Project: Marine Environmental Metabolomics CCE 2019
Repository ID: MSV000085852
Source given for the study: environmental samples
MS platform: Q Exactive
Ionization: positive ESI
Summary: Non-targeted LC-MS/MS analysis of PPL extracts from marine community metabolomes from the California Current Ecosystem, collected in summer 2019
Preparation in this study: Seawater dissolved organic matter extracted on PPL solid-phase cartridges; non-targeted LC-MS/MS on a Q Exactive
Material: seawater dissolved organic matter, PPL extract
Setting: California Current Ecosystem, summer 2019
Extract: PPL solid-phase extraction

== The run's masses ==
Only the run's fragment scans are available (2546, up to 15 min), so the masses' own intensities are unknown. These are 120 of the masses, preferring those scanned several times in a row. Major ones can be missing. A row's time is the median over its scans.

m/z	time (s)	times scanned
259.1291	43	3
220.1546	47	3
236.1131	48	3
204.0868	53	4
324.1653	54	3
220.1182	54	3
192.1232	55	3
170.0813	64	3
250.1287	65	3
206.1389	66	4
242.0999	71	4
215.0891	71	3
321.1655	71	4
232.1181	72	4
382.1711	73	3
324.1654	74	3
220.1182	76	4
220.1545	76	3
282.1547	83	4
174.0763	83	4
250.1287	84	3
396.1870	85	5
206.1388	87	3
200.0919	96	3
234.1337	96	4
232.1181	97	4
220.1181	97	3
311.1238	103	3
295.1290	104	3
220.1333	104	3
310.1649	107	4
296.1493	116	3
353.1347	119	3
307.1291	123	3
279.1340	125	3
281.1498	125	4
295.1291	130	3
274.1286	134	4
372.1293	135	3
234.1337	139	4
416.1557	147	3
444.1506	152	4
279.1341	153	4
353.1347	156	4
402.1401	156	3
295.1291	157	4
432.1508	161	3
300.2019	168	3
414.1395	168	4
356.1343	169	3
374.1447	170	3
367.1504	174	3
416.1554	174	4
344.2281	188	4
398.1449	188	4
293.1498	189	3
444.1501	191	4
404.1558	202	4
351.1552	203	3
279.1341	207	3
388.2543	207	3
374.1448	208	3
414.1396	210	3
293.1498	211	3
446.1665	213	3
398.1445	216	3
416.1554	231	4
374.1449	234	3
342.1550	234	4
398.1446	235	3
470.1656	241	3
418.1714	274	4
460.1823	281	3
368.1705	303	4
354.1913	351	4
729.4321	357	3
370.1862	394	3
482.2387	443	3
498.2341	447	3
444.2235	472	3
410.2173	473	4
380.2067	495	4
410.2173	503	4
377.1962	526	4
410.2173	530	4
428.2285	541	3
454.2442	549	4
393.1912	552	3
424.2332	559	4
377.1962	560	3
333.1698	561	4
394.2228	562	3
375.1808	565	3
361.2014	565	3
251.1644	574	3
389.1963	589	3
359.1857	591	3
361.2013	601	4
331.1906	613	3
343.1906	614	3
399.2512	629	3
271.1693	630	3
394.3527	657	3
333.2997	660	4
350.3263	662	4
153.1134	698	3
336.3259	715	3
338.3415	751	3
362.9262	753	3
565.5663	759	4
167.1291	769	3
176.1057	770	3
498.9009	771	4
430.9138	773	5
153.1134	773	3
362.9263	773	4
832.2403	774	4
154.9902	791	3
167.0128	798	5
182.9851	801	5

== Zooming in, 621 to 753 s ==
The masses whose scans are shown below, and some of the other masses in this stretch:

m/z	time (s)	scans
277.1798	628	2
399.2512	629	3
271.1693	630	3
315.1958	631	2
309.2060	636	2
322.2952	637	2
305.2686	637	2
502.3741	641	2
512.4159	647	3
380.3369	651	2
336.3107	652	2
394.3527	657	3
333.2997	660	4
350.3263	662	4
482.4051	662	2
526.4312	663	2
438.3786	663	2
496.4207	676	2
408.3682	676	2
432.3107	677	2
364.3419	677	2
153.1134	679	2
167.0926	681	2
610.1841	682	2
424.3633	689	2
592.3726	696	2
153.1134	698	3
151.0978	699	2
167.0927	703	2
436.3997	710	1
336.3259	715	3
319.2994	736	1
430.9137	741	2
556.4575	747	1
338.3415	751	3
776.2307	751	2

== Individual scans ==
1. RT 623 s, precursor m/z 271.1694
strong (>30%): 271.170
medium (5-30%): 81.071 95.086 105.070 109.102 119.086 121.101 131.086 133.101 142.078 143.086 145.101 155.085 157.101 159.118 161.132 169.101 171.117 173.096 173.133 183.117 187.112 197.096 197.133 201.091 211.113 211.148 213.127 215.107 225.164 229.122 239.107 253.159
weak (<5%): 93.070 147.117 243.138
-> Composition C18H23O2+; not identified further.
Peak assignments:
271.170 = C18H23O2+ precursor
253.159 = C18H21O+ (loss of H2O)
243.138 = C16H19O2+ (loss of C2H4)
229.122 = C15H17O2+ (loss of C3H6)
225.164 = C17H21+ (loss of CH2O2)
215.107 = C14H15O2+ (loss of C4H8)
211.148 = C16H19+ (loss of C2H4O2)
211.113 = C15H15O+ (loss of C3H8O)
201.091 = C13H13O2+ (loss of C5H10)
197.133 = C15H17+ (loss of C3H6O2)
197.096 = C14H13O+ (loss of C4H10O)
187.112 = C13H15O+ (loss of C5H8O)
183.117 = C14H15+ (loss of C4H8O2)
173.133 = C13H17+ (loss of C5H6O2)
173.096 = C12H13O+ (loss of C6H10O)
171.117 = C13H15+
169.101 = C13H13+
161.132 = C12H17+
159.118 = C12H15+
157.101 = C12H13+
147.117 = C11H15+
145.101 = C11H13+
143.086 = C11H11+
142.078 = C11H10+•
133.101 = C10H13+
131.086 = C10H11+
121.101 = C9H13+
119.086 = C9H11+
109.102 = C8H13+
105.070 = C8H9+
95.086 = C7H11+
93.070 = C7H9+
81.071 = C6H9+

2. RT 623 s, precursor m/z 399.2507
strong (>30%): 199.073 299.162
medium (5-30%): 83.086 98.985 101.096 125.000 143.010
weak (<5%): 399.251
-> Best structure, with high confidence: Tri(butoxyethyl)phosphate, CCCCOCCOP(=O)(OCCOCCCC)OCCOCCCC (C18H39O7P, [M+H]+). Class: Organic phosphoric acids and derivatives.
Ranked candidates for C18H39O7P [M+H]+:
Tri(butoxyethyl)phosphate, CCCCOCCOP(=O)(OCCOCCCC)OCCOCCCC, p=0.90
other, p=0.10
Peak assignments:
399.251 = C18H40O7P+ precursor
199.073 = C6H16O5P+
143.010 = C2H8O5P+
125.000 = C2H6O4P+
101.096 = C6H13O+
98.985 = H4O4P+
83.086 = C6H11+

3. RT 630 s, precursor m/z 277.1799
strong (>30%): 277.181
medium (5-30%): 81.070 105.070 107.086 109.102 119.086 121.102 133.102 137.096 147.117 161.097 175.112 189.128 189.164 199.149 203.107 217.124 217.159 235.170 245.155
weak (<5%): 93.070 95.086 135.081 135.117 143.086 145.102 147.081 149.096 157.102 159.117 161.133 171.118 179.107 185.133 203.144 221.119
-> Composition C17H25O3+; not identified further.
Peak assignments:
277.181 = C17H25O3+ precursor
245.155 = C16H21O2+ (loss of CH4O)
235.170 = C15H23O2+ (loss of C2H2O)
221.119 = C13H17O3+ (loss of C4H8)
217.159 = C15H21O+ (loss of C2H4O2)
217.124 = C14H17O2+ (loss of C3H8O)
203.144 = C14H19O+ (loss of C3H6O2)
203.107 = C13H15O2+ (loss of C4H10O)
199.149 = C15H19+ (loss of C2H6O3)
189.164 = C14H21+ (loss of C3H4O3)
189.128 = C13H17O+ (loss of C4H8O2)
185.133 = C14H17+ (loss of C3H8O3)
179.107 = C11H15O2+ (loss of C6H10O)
175.112 = C12H15O+
171.118 = C13H15+
161.133 = C12H17+
161.097 = C11H13O+
159.117 = C12H15+
157.102 = C12H13+
149.096 = C10H13O+
147.117 = C11H15+
147.081 = C10H11O+
145.102 = C11H13+
143.086 = C11H11+
137.096 = C9H13O+
135.117 = C10H15+
135.081 = C9H11O+
133.102 = C10H13+
121.102 = C9H13+
119.086 = C9H11+
109.102 = C8H13+
107.086 = C8H11+
105.070 = C8H9+
95.086 = C7H11+
93.070 = C7H9+
81.070 = C6H9+

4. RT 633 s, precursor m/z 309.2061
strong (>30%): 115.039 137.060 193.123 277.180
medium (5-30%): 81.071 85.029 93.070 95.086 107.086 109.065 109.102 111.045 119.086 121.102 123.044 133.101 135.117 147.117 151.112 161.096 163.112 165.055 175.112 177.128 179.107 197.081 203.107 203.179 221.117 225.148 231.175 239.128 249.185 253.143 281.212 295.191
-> Composition C18H29O4+; not identified further.
Peak assignments:
295.191 = C17H27O4+ (loss of CH2)
281.212 = C17H29O3+ (loss of CO)
277.180 = C17H25O3+ (loss of CH4O)
249.185 = C16H25O2+ (loss of C2H4O2)
239.128 = C13H19O4+ (loss of C5H10)
231.175 = C16H23O+ (loss of C2H6O3)
203.179 = C15H23+
197.081 = C10H13O4+
193.123 = C12H17O2+
179.107 = C11H15O2+
177.128 = C12H17O+
175.112 = C12H15O+
165.055 = C9H9O3+
163.112 = C11H15O+
161.096 = C11H13O+
151.112 = C10H15O+
147.117 = C11H15+
137.060 = C8H9O2+
135.117 = C10H15+
133.101 = C10H13+
123.044 = C7H7O2+
121.102 = C9H13+
119.086 = C9H11+
115.039 = C5H7O3+
111.045 = C6H7O2+
109.102 = C8H13+
109.065 = C7H9O+
107.086 = C8H11+
95.086 = C7H11+
93.070 = C7H9+
85.029 = C4H5O2+
81.071 = C6H9+

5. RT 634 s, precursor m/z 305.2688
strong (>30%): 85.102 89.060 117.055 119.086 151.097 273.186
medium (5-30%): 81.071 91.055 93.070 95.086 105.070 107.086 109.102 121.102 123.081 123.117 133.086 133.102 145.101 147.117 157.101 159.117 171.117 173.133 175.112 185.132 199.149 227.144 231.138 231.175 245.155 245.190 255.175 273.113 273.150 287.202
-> Ion C17H37O4+, likely [M+H]+ of C17H36O4; structure open. Class: Organooxygen compounds.
Ranked candidates for C17H36O4 [M+H]+:
2-[2-(2-undecoxyethoxy)ethoxy]ethanol, CCCCCCCCCCCOCCOCCOCCO, p=0.29
other, p=0.71
Peak assignments:
151.097 = C6H15O4+
147.117 = C11H15+
133.102 = C10H13+
123.117 = C9H15+
123.081 = C8H11O+
121.102 = C9H13+
119.086 = C9H11+
117.055 = C5H9O3+
109.102 = C8H13+
107.086 = C8H11+
105.070 = C8H9+
95.086 = C7H11+
93.070 = C7H9+
91.055 = C7H7+
85.102 = C6H13+
81.071 = C6H9+

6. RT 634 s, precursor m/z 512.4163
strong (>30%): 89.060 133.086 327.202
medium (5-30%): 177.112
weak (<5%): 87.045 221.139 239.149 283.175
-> Ion C26H58NO8+, likely [M+NH4]+ of C26H54O8; structure open.
Peak assignments:
327.202 = C14H31O8+
283.175 = C12H27O7+
177.112 = C8H17O4+
133.086 = C6H13O3+
89.060 = C4H9O2+

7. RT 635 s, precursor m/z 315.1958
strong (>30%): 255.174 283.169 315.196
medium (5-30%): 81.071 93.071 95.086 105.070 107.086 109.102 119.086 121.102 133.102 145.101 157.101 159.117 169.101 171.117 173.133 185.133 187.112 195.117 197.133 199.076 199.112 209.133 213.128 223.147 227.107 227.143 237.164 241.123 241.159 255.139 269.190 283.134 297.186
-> Composition C20H27O3+; not identified further.
Ranked candidates for C20H28O4 [M+H-H2O]+:
COC12CCC3(C)C(CCC4C5(C)CCCC43OC5=O)(C1)C(=O)C2, p=0.06
COC(=O)C=C1C=C2CCC3C(C)(C(=O)O)CCCC3(C)C2CC1, p=0.03
Gibberellin A12, C=C1CC23CC1CCC2C1(C)CCCC(C)(C(=O)O)C1C3C(=O)O, p=0.03
other, p=0.88
Peak assignments:
315.196 = C20H27O3+ precursor
297.186 = C20H25O2+ (loss of H2O)
283.169 = C19H23O2+ (loss of CH4O)
255.174 = C18H23O+ (loss of C2H4O2)
255.139 = C17H19O2+ (loss of C3H8O)
241.123 = C16H17O2+ (loss of C4H10O)
213.128 = C15H17O+
209.133 = C16H17+
199.112 = C14H15O+
199.076 = C13H11O2+
197.133 = C15H17+
195.117 = C15H15+
187.112 = C13H15O+
185.133 = C14H17+
173.133 = C13H17+
171.117 = C13H15+
169.101 = C13H13+
159.117 = C12H15+
157.101 = C12H13+
133.102 = C10H13+
121.102 = C9H13+
119.086 = C9H11+
109.102 = C8H13+
107.086 = C8H11+
105.070 = C8H9+
95.086 = C7H11+
93.071 = C7H9+
81.071 = C6H9+

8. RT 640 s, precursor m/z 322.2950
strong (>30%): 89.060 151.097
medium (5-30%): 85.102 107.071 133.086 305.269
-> Elutes with scan 5, and together they fit one molecule, C17H36O4, as [M+H]+ there and [M+NH4]+ here. [M+NH4]+ of C17H36O4; a weak lead is 2-[2-(2-undecoxyethoxy)ethoxy]ethanol, CCCCCCCCCCCOCCOCCOCCO or something close to it. Class: Organooxygen compounds.
Peak assignments:
305.269 = C17H37O4+ (loss of NH3)
151.097 = C6H15O4+
107.071 = C4H11O3+
85.102 = C6H13+

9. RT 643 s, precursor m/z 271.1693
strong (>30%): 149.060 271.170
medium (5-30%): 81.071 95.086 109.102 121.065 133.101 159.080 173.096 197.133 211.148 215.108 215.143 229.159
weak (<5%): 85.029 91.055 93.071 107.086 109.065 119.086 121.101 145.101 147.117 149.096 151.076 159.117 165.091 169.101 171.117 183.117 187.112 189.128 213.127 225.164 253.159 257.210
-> Composition C18H23O2+; not identified further.
Peak assignments:
271.170 = C18H23O2+ precursor
253.159 = C18H21O+ (loss of H2O)
225.164 = C17H21+ (loss of CH2O2)
215.143 = C15H19O+ (loss of C3H4O)
215.108 = C14H15O2+ (loss of C4H8)
213.127 = C15H17O+ (loss of C3H6O)
211.148 = C16H19+ (loss of C2H4O2)
197.133 = C15H17+ (loss of C3H6O2)
189.128 = C13H17O+ (loss of C5H6O)
187.112 = C13H15O+ (loss of C5H8O)
183.117 = C14H15+ (loss of C4H8O2)
173.096 = C12H13O+ (loss of C6H10O)
171.117 = C13H15+
169.101 = C13H13+
165.091 = C10H13O2+
159.117 = C12H15+
159.080 = C11H11O+
151.076 = C9H11O2+
149.096 = C10H13O+
149.060 = C9H9O2+
147.117 = C11H15+
145.101 = C11H13+
133.101 = C10H13+
121.101 = C9H13+
121.065 = C8H9O+
119.086 = C9H11+
109.102 = C8H13+
109.065 = C7H9O+
107.086 = C8H11+
95.086 = C7H11+
93.071 = C7H9+
91.055 = C7H7+
85.029 = C4H5O2+
81.071 = C6H9+

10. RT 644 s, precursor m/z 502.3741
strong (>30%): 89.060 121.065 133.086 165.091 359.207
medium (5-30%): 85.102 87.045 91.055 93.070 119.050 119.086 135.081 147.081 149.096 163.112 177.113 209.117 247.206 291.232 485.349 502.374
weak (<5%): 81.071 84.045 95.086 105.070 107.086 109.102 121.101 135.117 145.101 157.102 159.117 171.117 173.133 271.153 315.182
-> Composition C27H52NO7+; not identified further.
Peak assignments:
502.374 = C27H52NO7+ precursor
485.349 = C27H49O7+ (loss of NH3)
359.207 = C18H31O7+
247.206 = C17H27O+
209.117 = C12H17O3+
165.091 = C10H13O2+
163.112 = C11H15O+
159.117 = C12H15+
149.096 = C10H13O+
147.081 = C10H11O+
145.101 = C11H13+
135.081 = C9H11O+
121.101 = C9H13+
121.065 = C8H9O+
119.086 = C9H11+
119.050 = C8H7O+
107.086 = C8H11+
95.086 = C7H11+
93.070 = C7H9+
91.055 = C7H7+
87.045 = C4H7O2+
85.102 = C6H13+

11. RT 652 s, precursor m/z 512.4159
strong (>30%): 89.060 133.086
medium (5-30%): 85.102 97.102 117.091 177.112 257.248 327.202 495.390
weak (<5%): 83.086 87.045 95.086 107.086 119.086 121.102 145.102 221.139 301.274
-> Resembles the [M+NH4]+ spectrum of Polidocanol (CCCCCCCCCCCCOCCOCCOCCOCCOCCOCCOCCOCCOCCO, m/z 600.4681); the precursor differs by -C4H8O2. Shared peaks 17, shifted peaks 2. So [M+NH4]+ of C26H54O8. The scaffold is a hypothesis.
Peak assignments:
495.390 = C26H55O8+ (loss of NH3)
327.202 = C14H31O8+
257.248 = C16H33O2+
221.139 = C10H21O5+
177.112 = C8H17O4+
133.086 = C6H13O3+
117.091 = C6H13O2+
97.102 = C7H13+
89.060 = C4H9O2+
87.045 = C4H7O2+
85.102 = C6H13+
83.086 = C6H11+

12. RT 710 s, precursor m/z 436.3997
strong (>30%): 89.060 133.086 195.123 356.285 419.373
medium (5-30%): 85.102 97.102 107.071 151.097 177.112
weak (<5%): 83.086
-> Ion C24H54NO5+, likely [M+NH4]+ of C24H50O5; structure open. Class: Organooxygen compounds.
Ranked candidates for C24H50O5 [M+NH4]+:
2-[2-[2-(2-hexadecoxyethoxy)ethoxy]ethoxy]ethanol, CCCCCCCCCCCCCCCCOCCOCCOCCOCCO, p=0.45
other, p=0.55
Peak assignments:
419.373 = C24H51O5+ (loss of NH3)
195.123 = C8H19O5+
151.097 = C6H15O4+
107.071 = C4H11O3+
97.102 = C7H13+
85.102 = C6H13+
83.086 = C6H11+

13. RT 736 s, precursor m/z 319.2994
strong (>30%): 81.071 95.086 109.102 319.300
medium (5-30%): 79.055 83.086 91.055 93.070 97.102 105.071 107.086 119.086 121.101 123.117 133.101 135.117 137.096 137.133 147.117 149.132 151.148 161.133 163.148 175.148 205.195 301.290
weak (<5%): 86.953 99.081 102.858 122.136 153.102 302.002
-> Composition C22H39O+; not identified further. Class: Fatty Acyls.
Peak assignments:
319.300 = C22H39O+ precursor
301.290 = C22H37+ (loss of H2O)
175.148 = C13H19+
163.148 = C12H19+
161.133 = C12H17+
151.148 = C11H19+
149.132 = C11H17+
147.117 = C11H15+
137.133 = C10H17+
137.096 = C9H13O+
135.117 = C10H15+
133.101 = C10H13+
123.117 = C9H15+
121.101 = C9H13+
119.086 = C9H11+
109.102 = C8H13+
107.086 = C8H11+
105.071 = C8H9+
99.081 = C6H11O+
97.102 = C7H13+
95.086 = C7H11+
93.070 = C7H9+
91.055 = C7H7+
83.086 = C6H11+
81.071 = C6H9+
79.055 = C6H7+

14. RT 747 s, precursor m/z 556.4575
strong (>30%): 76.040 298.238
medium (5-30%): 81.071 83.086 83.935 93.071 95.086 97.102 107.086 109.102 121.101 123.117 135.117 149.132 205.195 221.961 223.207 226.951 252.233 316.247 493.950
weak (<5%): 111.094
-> Ion C32H62NO6+, likely [M+H]+ of C32H61NO6; structure open.
Ranked candidates for C32H61NO6 [M+H]+:
CC(C)CCCCCCCCCC(O)CC(=O)OC(CCCCCCCCCC(C)C)CC(=O)NCC(=O)O (in silico), p=0.14
other, p=0.86
Peak assignments:
298.238 = C17H32NO3+
252.233 = C16H30NO+
223.207 = C15H27O+
205.195 = C15H25+
135.117 = C10H15+
123.117 = C9H15+
121.101 = C9H13+
109.102 = C8H13+
107.086 = C8H11+
97.102 = C7H13+
95.086 = C7H11+
93.071 = C7H9+
83.086 = C6H11+
81.071 = C6H9+
76.040 = C2H6NO2+

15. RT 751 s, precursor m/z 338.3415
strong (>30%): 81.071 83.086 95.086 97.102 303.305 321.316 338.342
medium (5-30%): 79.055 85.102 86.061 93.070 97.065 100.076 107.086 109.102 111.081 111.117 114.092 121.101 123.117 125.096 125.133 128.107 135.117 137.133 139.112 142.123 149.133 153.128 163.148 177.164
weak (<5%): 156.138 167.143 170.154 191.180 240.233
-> Ion C22H44NO+, likely [M+H]+ of C22H43NO; structure open. Class: Fatty Acyls.
Peak assignments:
338.342 = C22H44NO+ precursor
321.316 = C22H41O+ (loss of NH3)
240.233 = C15H30NO+ (loss of C7H14)
177.164 = C13H21+
170.154 = C10H20NO+
167.143 = C11H19O+
163.148 = C12H19+
156.138 = C9H18NO+
153.128 = C10H17O+
149.133 = C11H17+
142.123 = C8H16NO+
139.112 = C9H15O+
137.133 = C10H17+
135.117 = C10H15+
128.107 = C7H14NO+
125.133 = C9H17+
125.096 = C8H13O+
123.117 = C9H15+
121.101 = C9H13+
114.092 = C6H12NO+
111.117 = C8H15+
111.081 = C7H11O+
109.102 = C8H13+
107.086 = C8H11+
100.076 = C5H10NO+
97.102 = C7H13+
97.065 = C6H9O+
95.086 = C7H11+
93.070 = C7H9+
86.061 = C4H8NO+
85.102 = C6H13+
83.086 = C6H11+
81.071 = C6H9+
79.055 = C6H7+

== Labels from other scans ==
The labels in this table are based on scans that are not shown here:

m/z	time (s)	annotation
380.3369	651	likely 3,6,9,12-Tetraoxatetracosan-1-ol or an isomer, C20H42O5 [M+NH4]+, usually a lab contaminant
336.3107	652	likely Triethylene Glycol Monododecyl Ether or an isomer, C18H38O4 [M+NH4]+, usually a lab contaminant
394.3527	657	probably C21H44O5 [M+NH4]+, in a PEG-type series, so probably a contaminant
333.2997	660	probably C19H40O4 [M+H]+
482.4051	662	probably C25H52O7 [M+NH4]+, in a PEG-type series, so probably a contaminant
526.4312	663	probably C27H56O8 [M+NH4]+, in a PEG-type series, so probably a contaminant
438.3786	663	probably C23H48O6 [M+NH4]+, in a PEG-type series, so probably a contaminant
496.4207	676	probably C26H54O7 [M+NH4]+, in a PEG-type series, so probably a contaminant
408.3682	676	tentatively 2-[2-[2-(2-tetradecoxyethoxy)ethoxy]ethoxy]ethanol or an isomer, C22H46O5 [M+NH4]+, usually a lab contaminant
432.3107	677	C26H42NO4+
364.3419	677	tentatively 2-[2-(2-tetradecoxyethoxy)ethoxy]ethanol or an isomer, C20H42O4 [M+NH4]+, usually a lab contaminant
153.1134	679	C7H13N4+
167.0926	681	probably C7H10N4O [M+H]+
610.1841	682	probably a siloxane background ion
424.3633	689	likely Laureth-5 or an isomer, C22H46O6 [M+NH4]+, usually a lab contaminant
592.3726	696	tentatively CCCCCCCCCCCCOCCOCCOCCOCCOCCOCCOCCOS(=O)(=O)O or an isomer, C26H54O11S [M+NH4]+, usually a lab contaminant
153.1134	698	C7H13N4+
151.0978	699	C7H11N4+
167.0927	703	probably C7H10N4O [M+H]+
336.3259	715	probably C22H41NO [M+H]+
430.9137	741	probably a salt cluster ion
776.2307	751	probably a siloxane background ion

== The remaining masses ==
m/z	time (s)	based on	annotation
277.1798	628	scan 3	C17H25O3+
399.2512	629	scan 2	Tri(butoxyethyl)phosphate, C18H39O7P [M+H]+, usually a lab contaminant
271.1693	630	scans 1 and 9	C18H23O2+
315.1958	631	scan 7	C20H27O3+
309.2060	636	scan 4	C18H29O4+
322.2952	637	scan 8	tentatively 2-[2-(2-undecoxyethoxy)ethoxy]ethanol or an isomer, C17H36O4 [M+NH4]+, usually a lab contaminant
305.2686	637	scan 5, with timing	probably [M+H]+ of the molecule that gives 322.2952 (tentatively 2-[2-(2-undecoxyethoxy)ethoxy]ethanol or an isomer), usually a lab contaminant
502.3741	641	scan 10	C27H52NO7+, in a PEG-type series, so probably a contaminant
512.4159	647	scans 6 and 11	probably C26H54O8 [M+NH4]+, in a PEG-type series, so probably a contaminant
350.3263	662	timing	probably [M+NH4]+ of the molecule that gives 333.2997 (C19H40O4)
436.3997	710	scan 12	probably C24H50O5 [M+NH4]+
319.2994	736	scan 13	C22H39O+
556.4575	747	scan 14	probably C32H61NO6 [M+H]+
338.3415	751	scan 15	probably C22H43NO [M+H]+

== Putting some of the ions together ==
- At 637 s, 2 masses probably come from one molecule, tentatively 2-[2-(2-undecoxyethoxy)ethoxy]ethanol or an isomer (C17H36O4), usually a lab contaminant: 322.2952 [M+NH4]+ and 305.2686 [M+H]+.
- At 660 s, 2 masses probably come from one molecule, C19H40O4: 333.2997 [M+H]+ and 350.3263 [M+NH4]+.